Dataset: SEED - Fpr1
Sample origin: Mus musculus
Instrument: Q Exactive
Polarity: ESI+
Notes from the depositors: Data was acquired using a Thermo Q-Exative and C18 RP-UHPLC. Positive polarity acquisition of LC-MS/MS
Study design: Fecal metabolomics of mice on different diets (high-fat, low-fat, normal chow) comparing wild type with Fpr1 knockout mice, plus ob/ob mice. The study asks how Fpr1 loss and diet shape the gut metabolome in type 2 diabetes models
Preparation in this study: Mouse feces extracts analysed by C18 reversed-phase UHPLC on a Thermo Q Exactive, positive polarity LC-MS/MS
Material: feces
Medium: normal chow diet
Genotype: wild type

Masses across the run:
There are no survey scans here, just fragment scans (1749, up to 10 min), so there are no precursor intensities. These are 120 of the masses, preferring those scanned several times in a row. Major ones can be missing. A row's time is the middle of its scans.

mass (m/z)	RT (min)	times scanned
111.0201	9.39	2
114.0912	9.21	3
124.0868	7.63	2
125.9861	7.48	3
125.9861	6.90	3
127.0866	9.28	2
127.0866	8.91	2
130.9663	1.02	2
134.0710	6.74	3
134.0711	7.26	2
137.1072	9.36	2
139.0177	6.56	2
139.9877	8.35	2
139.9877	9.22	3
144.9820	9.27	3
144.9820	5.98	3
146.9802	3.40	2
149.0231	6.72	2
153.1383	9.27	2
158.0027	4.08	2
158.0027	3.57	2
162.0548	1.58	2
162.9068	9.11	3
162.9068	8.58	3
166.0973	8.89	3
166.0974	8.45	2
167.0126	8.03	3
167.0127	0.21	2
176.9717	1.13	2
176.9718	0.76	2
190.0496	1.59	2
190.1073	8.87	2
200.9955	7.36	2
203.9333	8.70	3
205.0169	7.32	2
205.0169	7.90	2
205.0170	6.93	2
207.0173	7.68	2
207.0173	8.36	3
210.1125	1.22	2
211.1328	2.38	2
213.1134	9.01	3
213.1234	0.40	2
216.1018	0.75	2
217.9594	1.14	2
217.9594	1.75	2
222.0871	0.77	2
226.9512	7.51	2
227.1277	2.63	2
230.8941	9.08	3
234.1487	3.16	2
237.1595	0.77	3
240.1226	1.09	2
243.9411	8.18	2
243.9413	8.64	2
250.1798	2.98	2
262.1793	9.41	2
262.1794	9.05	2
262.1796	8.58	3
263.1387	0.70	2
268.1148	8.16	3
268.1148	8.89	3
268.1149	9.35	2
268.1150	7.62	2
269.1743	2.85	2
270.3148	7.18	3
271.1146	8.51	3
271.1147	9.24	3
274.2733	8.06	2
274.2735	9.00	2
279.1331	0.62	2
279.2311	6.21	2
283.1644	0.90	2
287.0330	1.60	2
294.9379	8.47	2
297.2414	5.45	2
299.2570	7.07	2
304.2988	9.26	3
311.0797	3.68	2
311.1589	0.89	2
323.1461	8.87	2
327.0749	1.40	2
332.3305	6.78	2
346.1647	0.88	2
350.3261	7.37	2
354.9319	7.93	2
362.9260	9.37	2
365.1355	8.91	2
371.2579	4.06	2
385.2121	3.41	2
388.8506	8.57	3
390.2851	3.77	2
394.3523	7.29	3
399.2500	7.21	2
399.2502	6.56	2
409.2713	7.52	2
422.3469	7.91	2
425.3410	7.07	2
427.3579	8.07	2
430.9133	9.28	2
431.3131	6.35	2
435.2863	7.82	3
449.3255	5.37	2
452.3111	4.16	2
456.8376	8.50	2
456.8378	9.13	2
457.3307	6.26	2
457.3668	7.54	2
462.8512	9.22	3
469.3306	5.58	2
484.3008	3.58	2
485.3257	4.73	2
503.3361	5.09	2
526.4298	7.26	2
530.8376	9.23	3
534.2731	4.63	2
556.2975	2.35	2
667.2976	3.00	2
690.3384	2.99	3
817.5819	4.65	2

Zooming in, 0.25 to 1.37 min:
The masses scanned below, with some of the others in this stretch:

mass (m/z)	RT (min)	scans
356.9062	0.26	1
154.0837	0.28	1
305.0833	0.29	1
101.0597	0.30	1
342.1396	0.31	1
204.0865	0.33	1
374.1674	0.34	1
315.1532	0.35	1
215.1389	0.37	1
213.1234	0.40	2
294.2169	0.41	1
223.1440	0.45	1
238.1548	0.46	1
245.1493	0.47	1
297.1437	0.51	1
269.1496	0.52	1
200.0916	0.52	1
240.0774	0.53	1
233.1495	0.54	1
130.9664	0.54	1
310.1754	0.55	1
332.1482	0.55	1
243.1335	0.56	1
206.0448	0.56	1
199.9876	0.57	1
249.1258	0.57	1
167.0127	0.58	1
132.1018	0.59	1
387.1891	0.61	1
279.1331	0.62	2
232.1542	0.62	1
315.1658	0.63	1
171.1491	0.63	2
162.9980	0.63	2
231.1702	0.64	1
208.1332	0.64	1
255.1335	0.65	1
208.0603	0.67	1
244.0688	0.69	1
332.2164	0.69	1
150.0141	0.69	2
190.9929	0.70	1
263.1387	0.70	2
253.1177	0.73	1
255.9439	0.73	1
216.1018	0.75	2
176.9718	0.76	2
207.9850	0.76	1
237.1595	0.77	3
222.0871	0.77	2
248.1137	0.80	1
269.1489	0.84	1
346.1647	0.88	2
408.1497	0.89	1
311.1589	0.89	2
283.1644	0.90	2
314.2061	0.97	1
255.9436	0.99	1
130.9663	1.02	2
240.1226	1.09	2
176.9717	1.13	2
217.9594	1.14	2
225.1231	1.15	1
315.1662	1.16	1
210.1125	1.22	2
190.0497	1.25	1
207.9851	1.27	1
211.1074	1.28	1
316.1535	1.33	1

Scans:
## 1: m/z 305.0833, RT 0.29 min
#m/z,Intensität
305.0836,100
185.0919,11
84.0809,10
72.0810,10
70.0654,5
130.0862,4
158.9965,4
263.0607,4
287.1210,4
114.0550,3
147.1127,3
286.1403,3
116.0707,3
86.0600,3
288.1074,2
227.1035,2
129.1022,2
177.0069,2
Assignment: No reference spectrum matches. No confident formula. By mass alone: 86.0600 C4H8NO+, 84.0809 C5H10N+, 72.0810 C4H10N+, 70.0654 C4H8N+. Often a marker: 84.0809 (lysine or pipecolate immonium), 70.0654 (proline immonium); isomers are possible.

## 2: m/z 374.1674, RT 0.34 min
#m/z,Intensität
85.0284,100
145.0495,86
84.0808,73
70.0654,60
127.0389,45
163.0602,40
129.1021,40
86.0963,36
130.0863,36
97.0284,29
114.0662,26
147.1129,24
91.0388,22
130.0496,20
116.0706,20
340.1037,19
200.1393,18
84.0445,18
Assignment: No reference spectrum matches. No confident formula. By mass alone: 163.0602 C6H11O5+, 147.1129 C6H15N2O2+, 145.0495 C6H9O4+, 130.0863 C6H12NO2+, 130.0496 C5H8NO3+, 129.1021 C6H13N2O+, 127.0389 C6H7O3+, 116.0706 C5H10NO2+, 114.0662 C4H8N3O+, 97.0284 C5H5O2+, 91.0388 C3H7O3+, 86.0963 C5H12N+, 85.0284 C4H5O2+, 84.0808 C5H10N+, 84.0445 C4H6NO+, 70.0654 C4H8N+. Often a marker: 163.0602 (hexose oxonium), 86.0963 (leucine or isoleucine immonium), 84.0808 (lysine or pipecolate immonium); isomers are possible.

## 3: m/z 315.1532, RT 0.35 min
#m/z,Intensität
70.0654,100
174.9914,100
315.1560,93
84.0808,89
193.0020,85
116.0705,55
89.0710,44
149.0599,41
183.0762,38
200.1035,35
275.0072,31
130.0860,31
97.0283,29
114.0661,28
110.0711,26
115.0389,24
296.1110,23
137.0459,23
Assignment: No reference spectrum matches. No confident formula. By mass alone: 137.0459 C5H5N4O+, 130.0860 C6H12NO2+, 116.0705 C5H10NO2+, 115.0389 C5H7O3+, 114.0661 C4H8N3O+, 110.0711 C5H8N3+, 97.0283 C5H5O2+, 89.0710 C3H9N2O+, 84.0808 C5H10N+, 70.0654 C4H8N+. Often a marker: 110.0711 (histidine immonium), 84.0808 (lysine or pipecolate immonium), 70.0654 (proline immonium); isomers are possible.

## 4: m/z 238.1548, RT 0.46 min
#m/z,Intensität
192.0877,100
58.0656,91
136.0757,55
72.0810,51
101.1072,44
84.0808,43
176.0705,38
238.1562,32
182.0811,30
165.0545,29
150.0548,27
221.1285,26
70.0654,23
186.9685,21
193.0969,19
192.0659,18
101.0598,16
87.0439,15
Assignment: C12H20N3O2+; most likely C12H19N3O2 as [M+H]+. No structure assigned. Confidence 0.86.
Annotated peaks: 58.0656 C3H8N+; 70.0654 C4H8N+; 72.0810 C4H10N+; 84.0808 C5H10N+; 87.0439 C4H7O2+; 101.0598 C5H9O2+; 101.1072 C5H13N2+; 136.0757 C8H10NO+; 150.0548 C8H8NO2+ (C4H12N2 lost); 193.0969 C10H13N2O2+ (C2H7N lost); 221.1285 C12H17N2O2+ (NH3 lost); 238.1562 C12H20N3O2+ precursor

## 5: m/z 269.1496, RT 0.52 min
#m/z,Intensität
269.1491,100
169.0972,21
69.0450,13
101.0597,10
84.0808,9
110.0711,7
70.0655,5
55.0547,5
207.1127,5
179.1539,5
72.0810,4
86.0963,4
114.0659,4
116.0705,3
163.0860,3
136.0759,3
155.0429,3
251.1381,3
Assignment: Best ion formula, uncertain: C13H21N2O4+. A better scan would help confirm this. Confidence 0.78.
Annotated peaks: 55.0547 C4H7+; 69.0450 C3H5N2+; 70.0655 C4H8N+; 72.0810 C4H10N+; 84.0808 C5H10N+; 86.0963 C5H12N+; 101.0597 C5H9O2+; 116.0705 C5H10NO2+; 136.0759 C8H10NO+; 163.0860 C9H11N2O+; 169.0972 C8H13N2O2+; 179.1539 C11H19N2+ (C2H2O4 lost); 207.1127 C11H15N2O2+ (C2H6O2 lost); 251.1381 C13H19N2O3+ (H2O lost); 269.1491 C13H21N2O4+ precursor

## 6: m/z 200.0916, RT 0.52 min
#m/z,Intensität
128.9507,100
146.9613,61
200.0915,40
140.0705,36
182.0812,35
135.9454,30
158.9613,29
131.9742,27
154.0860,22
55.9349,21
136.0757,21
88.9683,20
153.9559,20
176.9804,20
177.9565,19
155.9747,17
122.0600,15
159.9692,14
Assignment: Ion formula C9H14NO4+; adduct and structure open. A better scan would help confirm this. Some main peaks are unassigned, so the spectrum may be mixed.

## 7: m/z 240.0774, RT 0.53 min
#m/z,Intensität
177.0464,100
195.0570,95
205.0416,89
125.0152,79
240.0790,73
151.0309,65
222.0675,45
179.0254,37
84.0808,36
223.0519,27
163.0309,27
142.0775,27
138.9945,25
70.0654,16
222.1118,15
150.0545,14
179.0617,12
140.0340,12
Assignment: [M+H]+ of C12H14ClNO2, probably Hydroxynorketamine, NC1(c2ccccc2Cl)CCCC(O)C1=O. Confidence 0.74.
Candidates for C12H14ClNO2 [M+H]+, with the chance of each: 0.74 Hydroxynorketamine, NC1(c2ccccc2Cl)CCCC(O)C1=O; 0.26 none of these
Annotated peaks: 70.0654 C4H8N+; 84.0808 C5H10N+; 125.0152 C7H6Cl+ chlorobenzyl; 138.9945 C7H4ClO+; 142.0775 C11H10+•; 150.0545 C8H8NO2+ (C4H7Cl lost); 151.0309 C9H8Cl+ (C3H7NO2 lost); 163.0309 C10H8Cl+ (C2H7NO2 lost); 177.0464 C11H10Cl+ (CH5NO2 lost); 179.0254 C10H8ClO+ (C2H7NO lost); 179.0617 C11H12Cl+ (CH3NO2 lost); 195.0570 C11H12ClO+ (CH3NO lost); 205.0416 C12H10ClO+ (H2O + NH3 lost); 222.0675 C12H13ClNO+ (H2O lost); 223.0519 C12H12ClO2+ (NH3 lost); 240.0790 C12H15ClNO2+ precursor

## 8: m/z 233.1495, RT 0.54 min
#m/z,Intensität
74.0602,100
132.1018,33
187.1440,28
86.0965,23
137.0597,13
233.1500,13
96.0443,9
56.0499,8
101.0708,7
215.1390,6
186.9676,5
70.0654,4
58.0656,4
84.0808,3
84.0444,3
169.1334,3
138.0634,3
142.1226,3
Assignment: C10H21N2O4+; most likely C10H20N2O4 as [M+H]+. No structure assigned. Confidence 0.97.
Annotated peaks: 56.0499 C3H6N+; 70.0654 C4H8N+; 74.0602 C3H8NO+; 86.0965 C5H12N+; 96.0443 C5H6NO+; 101.0708 C4H9N2O+; 132.1018 C6H14NO2+; 137.0597 C8H9O2+; 187.1440 C9H19N2O2+ (CH2O2 lost); 215.1390 C10H19N2O3+ (H2O lost); 233.1500 C10H21N2O4+ precursor

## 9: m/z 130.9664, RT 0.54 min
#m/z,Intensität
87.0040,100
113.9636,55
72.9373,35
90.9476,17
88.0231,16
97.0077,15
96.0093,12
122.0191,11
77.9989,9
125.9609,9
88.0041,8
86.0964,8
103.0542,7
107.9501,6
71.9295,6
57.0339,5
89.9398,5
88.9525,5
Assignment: Probably not a sample metabolite as such: iron adduct ion, FeC2H5NO2+. Confidence 0.97.

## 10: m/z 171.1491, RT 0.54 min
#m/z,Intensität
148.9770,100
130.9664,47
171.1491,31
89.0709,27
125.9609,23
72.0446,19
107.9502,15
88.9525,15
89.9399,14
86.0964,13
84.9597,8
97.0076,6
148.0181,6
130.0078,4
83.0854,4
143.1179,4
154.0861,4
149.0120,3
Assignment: Best ion formula, uncertain: C9H19N2O+. Some main peaks are unassigned, so the spectrum may be mixed.

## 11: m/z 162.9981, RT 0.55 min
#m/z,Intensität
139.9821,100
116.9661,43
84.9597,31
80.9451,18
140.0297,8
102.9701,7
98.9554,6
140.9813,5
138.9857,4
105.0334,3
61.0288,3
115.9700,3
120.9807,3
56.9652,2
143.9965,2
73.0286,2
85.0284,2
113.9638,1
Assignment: Reads as inorganic or metal-containing ion. A better scan would help confirm this. Confidence 0.78.

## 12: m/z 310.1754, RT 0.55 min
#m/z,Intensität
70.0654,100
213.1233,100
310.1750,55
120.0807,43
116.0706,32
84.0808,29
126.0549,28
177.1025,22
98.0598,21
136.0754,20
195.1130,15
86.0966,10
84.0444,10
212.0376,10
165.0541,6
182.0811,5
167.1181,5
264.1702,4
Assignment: [M+H]+ of C15H23N3O4; a weak lead is Pro-Pro-Pro, O=C(O)C1CCCN1C(=O)C1CCCN1C(=O)C1CCCN1 or something close to it. Confidence 0.60.
Annotated peaks: 70.0654 C4H8N+; 84.0444 C4H6NO+; 84.0808 C5H10N+; 86.0966 C5H12N+; 98.0598 C5H8NO+; 116.0706 C5H10NO2+; 120.0807 C8H10N+; 126.0549 C6H8NO2+; 136.0754 C8H10NO+; 165.0541 C9H9O3+; 167.1181 C9H15N2O+; 177.1025 C10H13N2O+; 182.0811 C9H12NO3+; 195.1130 C10H15N2O2+; 213.1233 C10H17N2O3+ (C5H7NO lost); 310.1750 C15H24N3O4+ precursor

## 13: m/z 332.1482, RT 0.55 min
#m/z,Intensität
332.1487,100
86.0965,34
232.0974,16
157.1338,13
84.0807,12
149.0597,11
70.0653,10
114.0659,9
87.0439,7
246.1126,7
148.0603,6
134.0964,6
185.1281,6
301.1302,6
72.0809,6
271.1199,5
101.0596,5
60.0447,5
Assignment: Best ion formula, uncertain: C18H22NO5+. A better scan would help confirm this. Confidence 0.70.
Annotated peaks: 60.0447 C2H6NO+; 70.0653 C4H8N+; 72.0809 C4H10N+; 84.0807 C5H10N+; 86.0965 C5H12N+; 87.0439 C4H7O2+; 101.0596 C5H9O2+; 134.0964 C9H12N+; 148.0603 C5H10NO4+; 149.0597 C9H9O2+; 232.0974 C13H14NO3+; 246.1126 C14H16NO3+ (C4H6O2 lost); 271.1199 C16H17NO3+•; 301.1302 C17H19NO4+•; 332.1487 C18H22NO5+ precursor

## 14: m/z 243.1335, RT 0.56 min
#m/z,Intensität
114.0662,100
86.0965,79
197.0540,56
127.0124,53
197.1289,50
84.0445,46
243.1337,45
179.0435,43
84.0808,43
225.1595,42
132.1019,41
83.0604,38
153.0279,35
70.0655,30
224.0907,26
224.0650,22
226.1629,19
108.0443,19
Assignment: C11H19N2O4+; most likely C11H18N2O4 as [M+H]+. No structure assigned.

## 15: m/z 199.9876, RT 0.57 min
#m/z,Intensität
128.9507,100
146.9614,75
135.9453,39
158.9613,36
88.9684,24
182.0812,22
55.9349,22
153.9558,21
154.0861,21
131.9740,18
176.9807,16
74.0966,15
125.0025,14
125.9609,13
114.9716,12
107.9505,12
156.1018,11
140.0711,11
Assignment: Reads as inorganic or metal-containing ion. Confidence 0.80.

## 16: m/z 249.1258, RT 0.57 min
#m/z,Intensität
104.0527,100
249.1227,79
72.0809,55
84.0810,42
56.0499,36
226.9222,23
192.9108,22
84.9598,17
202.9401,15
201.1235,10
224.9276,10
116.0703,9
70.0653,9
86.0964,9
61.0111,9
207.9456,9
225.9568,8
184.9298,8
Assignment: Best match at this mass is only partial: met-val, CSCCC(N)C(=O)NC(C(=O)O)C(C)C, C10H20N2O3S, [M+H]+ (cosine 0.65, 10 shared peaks). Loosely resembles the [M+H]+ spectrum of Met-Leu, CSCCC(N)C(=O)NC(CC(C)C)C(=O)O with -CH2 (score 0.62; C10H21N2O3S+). No confident formula. Mass differences fit CH4S to 201.1235. By mass alone: 116.0703 C5H10NO2+, 86.0964 C5H12N+, 84.0810 C5H10N+, 72.0809 C4H10N+, 70.0653 C4H8N+, 56.0499 C3H6N+. Often a marker: 84.0810 (lysine or pipecolate immonium); isomers are possible.

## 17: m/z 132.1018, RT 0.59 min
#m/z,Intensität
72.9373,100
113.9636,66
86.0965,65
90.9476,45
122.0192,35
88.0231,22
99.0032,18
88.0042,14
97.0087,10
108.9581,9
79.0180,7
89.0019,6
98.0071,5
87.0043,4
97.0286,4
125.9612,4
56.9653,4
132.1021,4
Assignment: C6H14NO2+; most likely C6H13NO2 as [M+H]+. No structure assigned. Some main peaks are unassigned, so the spectrum may be mixed.

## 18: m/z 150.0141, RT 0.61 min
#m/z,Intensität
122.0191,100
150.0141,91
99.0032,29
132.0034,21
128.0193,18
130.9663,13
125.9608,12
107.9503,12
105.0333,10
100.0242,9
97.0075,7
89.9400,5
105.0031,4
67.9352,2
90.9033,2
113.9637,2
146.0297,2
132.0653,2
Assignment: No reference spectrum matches. No confident formula. Mass differences fit H2O to 132.0034, CO to 122.0191.

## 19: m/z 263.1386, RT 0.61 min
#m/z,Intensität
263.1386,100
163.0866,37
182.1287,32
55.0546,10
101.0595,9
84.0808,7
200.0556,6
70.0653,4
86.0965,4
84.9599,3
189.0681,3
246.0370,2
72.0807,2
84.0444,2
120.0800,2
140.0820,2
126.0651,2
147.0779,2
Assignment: C14H19N2O3+; most likely C14H18N2O3 as [M+H]+. No structure assigned. A better scan would help confirm this. Confidence 0.73.
Annotated peaks: 55.0546 C4H7+; 70.0653 C4H8N+; 72.0807 C4H10N+; 84.0444 C4H6NO+; 84.0808 C5H10N+; 86.0965 C5H12N+; 101.0595 C5H9O2+; 120.0800 C8H10N+; 163.0866 C9H11N2O+; 263.1386 C14H19N2O3+ precursor

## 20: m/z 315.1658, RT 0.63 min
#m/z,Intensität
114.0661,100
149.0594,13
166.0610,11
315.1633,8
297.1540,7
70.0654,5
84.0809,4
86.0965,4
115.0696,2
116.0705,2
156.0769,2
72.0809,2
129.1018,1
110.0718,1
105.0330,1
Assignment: C13H23N4O5+; most likely C13H22N4O5 as [M+H]+. No structure assigned. Confidence 0.86.
Annotated peaks: 70.0654 C4H8N+; 84.0809 C5H10N+; 114.0661 C4H8N3O+; 149.0594 C9H9O2+; 166.0610 C7H8N3O2+; 315.1633 C13H23N4O5+ precursor

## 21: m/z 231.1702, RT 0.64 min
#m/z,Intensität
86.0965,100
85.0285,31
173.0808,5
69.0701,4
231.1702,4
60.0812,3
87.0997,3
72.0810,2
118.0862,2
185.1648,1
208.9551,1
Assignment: C11H23N2O3+; most likely C11H22N2O3 as [M+H]+. No structure assigned. Confidence 0.95.
Candidates for C11H22N2O3 [M+H]+, with the chance of each: 0.11 H-Ile-Val-OH, CCC(C)C(N)C(=O)NC(C(=O)O)C(C)C; 0.05 Leucylvaline, CC(C)CC(N)C(=O)NC(C(=O)O)C(C)C; 0.84 none of these
Annotated peaks: 69.0701 C5H9+; 85.0285 C4H5O2+; 86.0965 C5H12N+; 231.1702 C11H23N2O3+ precursor

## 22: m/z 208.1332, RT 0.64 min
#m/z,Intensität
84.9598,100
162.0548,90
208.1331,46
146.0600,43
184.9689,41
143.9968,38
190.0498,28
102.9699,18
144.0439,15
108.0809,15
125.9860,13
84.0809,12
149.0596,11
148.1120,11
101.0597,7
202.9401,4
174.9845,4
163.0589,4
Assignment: Best ion formula, uncertain: C12H18NO2+. Some main peaks are unassigned, so the spectrum may be mixed.

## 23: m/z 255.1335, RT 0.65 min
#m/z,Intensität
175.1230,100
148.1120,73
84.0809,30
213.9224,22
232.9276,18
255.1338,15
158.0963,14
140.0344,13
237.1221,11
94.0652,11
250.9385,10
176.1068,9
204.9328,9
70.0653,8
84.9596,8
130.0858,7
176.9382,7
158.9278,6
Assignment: [M+H]+ of C12H18N2O4; a weak lead is pyrraline, NC(CCCCn1c(C=O)ccc1CO)C(=O)O or something close to it. Confidence 0.51.
Candidates for C12H18N2O4 [M+H]+, with the chance of each: 0.19 pyrraline, NC(CCCCn1c(C=O)ccc1CO)C(=O)O; 0.81 none of these
Annotated peaks: 70.0653 C4H8N+; 84.0809 C5H10N+; 94.0652 C6H8N+; 130.0858 C6H12NO2+; 140.0344 C6H6NO3+; 148.1120 C10H14N+; 158.0963 C11H12N+; 175.1230 C11H15N2+ (CH4O4 lost); 176.1068 C11H14NO+ (CH5NO3 lost); 255.1338 C12H19N2O4+ precursor

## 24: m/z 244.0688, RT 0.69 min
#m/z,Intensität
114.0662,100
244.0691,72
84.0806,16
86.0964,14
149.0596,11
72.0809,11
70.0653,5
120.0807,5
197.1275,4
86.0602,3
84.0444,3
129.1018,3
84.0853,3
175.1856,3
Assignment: C10H11N3NaO3+; most likely C10H11N3O3 as [M+Na]+. No structure assigned. This ion alone may not settle the call. Confidence 0.80.
Annotated peaks: 70.0653 C4H8N+; 114.0662 C4H8N3O+; 120.0807 C8H10N+; 149.0596 C9H9O2+ (CH2N3NaO lost); 244.0691 C10H11N3NaO3+ precursor

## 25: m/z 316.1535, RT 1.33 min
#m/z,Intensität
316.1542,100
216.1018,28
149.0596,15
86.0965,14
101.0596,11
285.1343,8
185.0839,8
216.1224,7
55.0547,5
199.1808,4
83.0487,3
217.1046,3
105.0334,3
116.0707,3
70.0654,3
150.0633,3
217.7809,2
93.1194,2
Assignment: Best ion formula, uncertain: C18H22NO4+. Confidence 0.66.
Annotated peaks: 55.0547 C4H7+; 70.0654 C4H8N+; 83.0487 C5H7O+; 86.0965 C5H12N+; 101.0596 C5H9O2+; 105.0334 C7H5O+; 116.0707 C5H10NO2+; 149.0596 C9H9O2+; 185.0839 C12H11NO+•; 216.1018 C13H14NO2+; 216.1224 C10H18NO4+; 316.1542 C18H22NO4+ precursor

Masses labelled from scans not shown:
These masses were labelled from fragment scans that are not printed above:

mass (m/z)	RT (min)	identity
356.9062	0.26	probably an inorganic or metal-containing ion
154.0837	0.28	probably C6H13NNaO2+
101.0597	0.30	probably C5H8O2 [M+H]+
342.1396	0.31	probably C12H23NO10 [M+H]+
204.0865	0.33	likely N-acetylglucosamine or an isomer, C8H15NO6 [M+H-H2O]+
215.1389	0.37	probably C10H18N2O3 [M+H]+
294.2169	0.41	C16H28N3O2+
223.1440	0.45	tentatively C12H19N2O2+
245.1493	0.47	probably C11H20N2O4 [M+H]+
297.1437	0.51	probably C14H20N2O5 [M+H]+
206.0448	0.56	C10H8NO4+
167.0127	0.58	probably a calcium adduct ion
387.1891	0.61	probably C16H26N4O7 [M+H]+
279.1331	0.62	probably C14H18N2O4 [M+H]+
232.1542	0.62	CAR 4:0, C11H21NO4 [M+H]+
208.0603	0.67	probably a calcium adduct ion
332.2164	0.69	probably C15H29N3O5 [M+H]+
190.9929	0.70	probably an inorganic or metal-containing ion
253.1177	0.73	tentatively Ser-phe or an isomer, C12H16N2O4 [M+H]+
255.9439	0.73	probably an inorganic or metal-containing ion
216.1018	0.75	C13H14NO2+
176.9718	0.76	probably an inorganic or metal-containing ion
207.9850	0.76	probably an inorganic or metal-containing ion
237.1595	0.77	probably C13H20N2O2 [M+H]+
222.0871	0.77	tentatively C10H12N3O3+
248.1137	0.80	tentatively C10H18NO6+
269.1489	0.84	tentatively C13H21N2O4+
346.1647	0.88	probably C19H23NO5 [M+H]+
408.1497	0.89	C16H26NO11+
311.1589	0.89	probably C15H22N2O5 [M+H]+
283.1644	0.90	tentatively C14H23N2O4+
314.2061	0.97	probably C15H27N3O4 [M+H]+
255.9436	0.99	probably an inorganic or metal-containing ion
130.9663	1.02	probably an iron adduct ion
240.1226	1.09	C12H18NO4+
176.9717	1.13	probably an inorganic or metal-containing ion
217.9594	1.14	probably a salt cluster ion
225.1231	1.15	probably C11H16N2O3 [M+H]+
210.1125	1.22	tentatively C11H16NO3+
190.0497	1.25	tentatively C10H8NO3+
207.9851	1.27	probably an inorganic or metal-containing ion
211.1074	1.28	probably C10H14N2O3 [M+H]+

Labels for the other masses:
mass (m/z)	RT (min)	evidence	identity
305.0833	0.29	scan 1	unassigned
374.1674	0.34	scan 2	unassigned
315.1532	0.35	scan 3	unassigned
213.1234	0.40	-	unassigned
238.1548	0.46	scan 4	probably C12H19N3O2 [M+H]+
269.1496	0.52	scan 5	tentatively C13H21N2O4+
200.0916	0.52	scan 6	probably C9H14NO4+ (the spectrum may be mixed)
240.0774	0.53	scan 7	likely Hydroxynorketamine, C12H14ClNO2 [M+H]+
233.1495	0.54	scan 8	probably C10H20N2O4 [M+H]+
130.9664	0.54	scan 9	probably an iron adduct ion
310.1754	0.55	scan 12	tentatively Pro-Pro-Pro or an isomer, C15H23N3O4 [M+H]+
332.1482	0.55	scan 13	tentatively C18H22NO5+
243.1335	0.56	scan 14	probably C11H18N2O4 [M+H]+
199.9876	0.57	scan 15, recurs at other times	probably an inorganic or metal-containing ion (perhaps background, or a peak's tail)
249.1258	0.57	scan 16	unassigned
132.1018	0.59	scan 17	probably C6H13NO2 [M+H]+ (the spectrum may be mixed)
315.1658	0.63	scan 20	probably C13H22N4O5 [M+H]+
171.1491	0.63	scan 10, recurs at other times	tentatively C9H19N2O+ (the spectrum may be mixed) (perhaps background, or a peak's tail)
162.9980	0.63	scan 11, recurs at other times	probably an inorganic or metal-containing ion (perhaps background, or a peak's tail)
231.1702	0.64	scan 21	probably C11H22N2O3 [M+H]+
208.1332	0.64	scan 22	tentatively C12H18NO2+ (the spectrum may be mixed)
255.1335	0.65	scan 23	tentatively pyrraline or an isomer, C12H18N2O4 [M+H]+
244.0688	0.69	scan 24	probably C10H11N3O3 [M+Na]+
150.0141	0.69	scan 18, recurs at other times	unassigned (perhaps background, or a peak's tail)
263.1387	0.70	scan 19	probably C14H18N2O3 [M+H]+
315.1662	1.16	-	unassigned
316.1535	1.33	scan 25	tentatively C18H22NO4+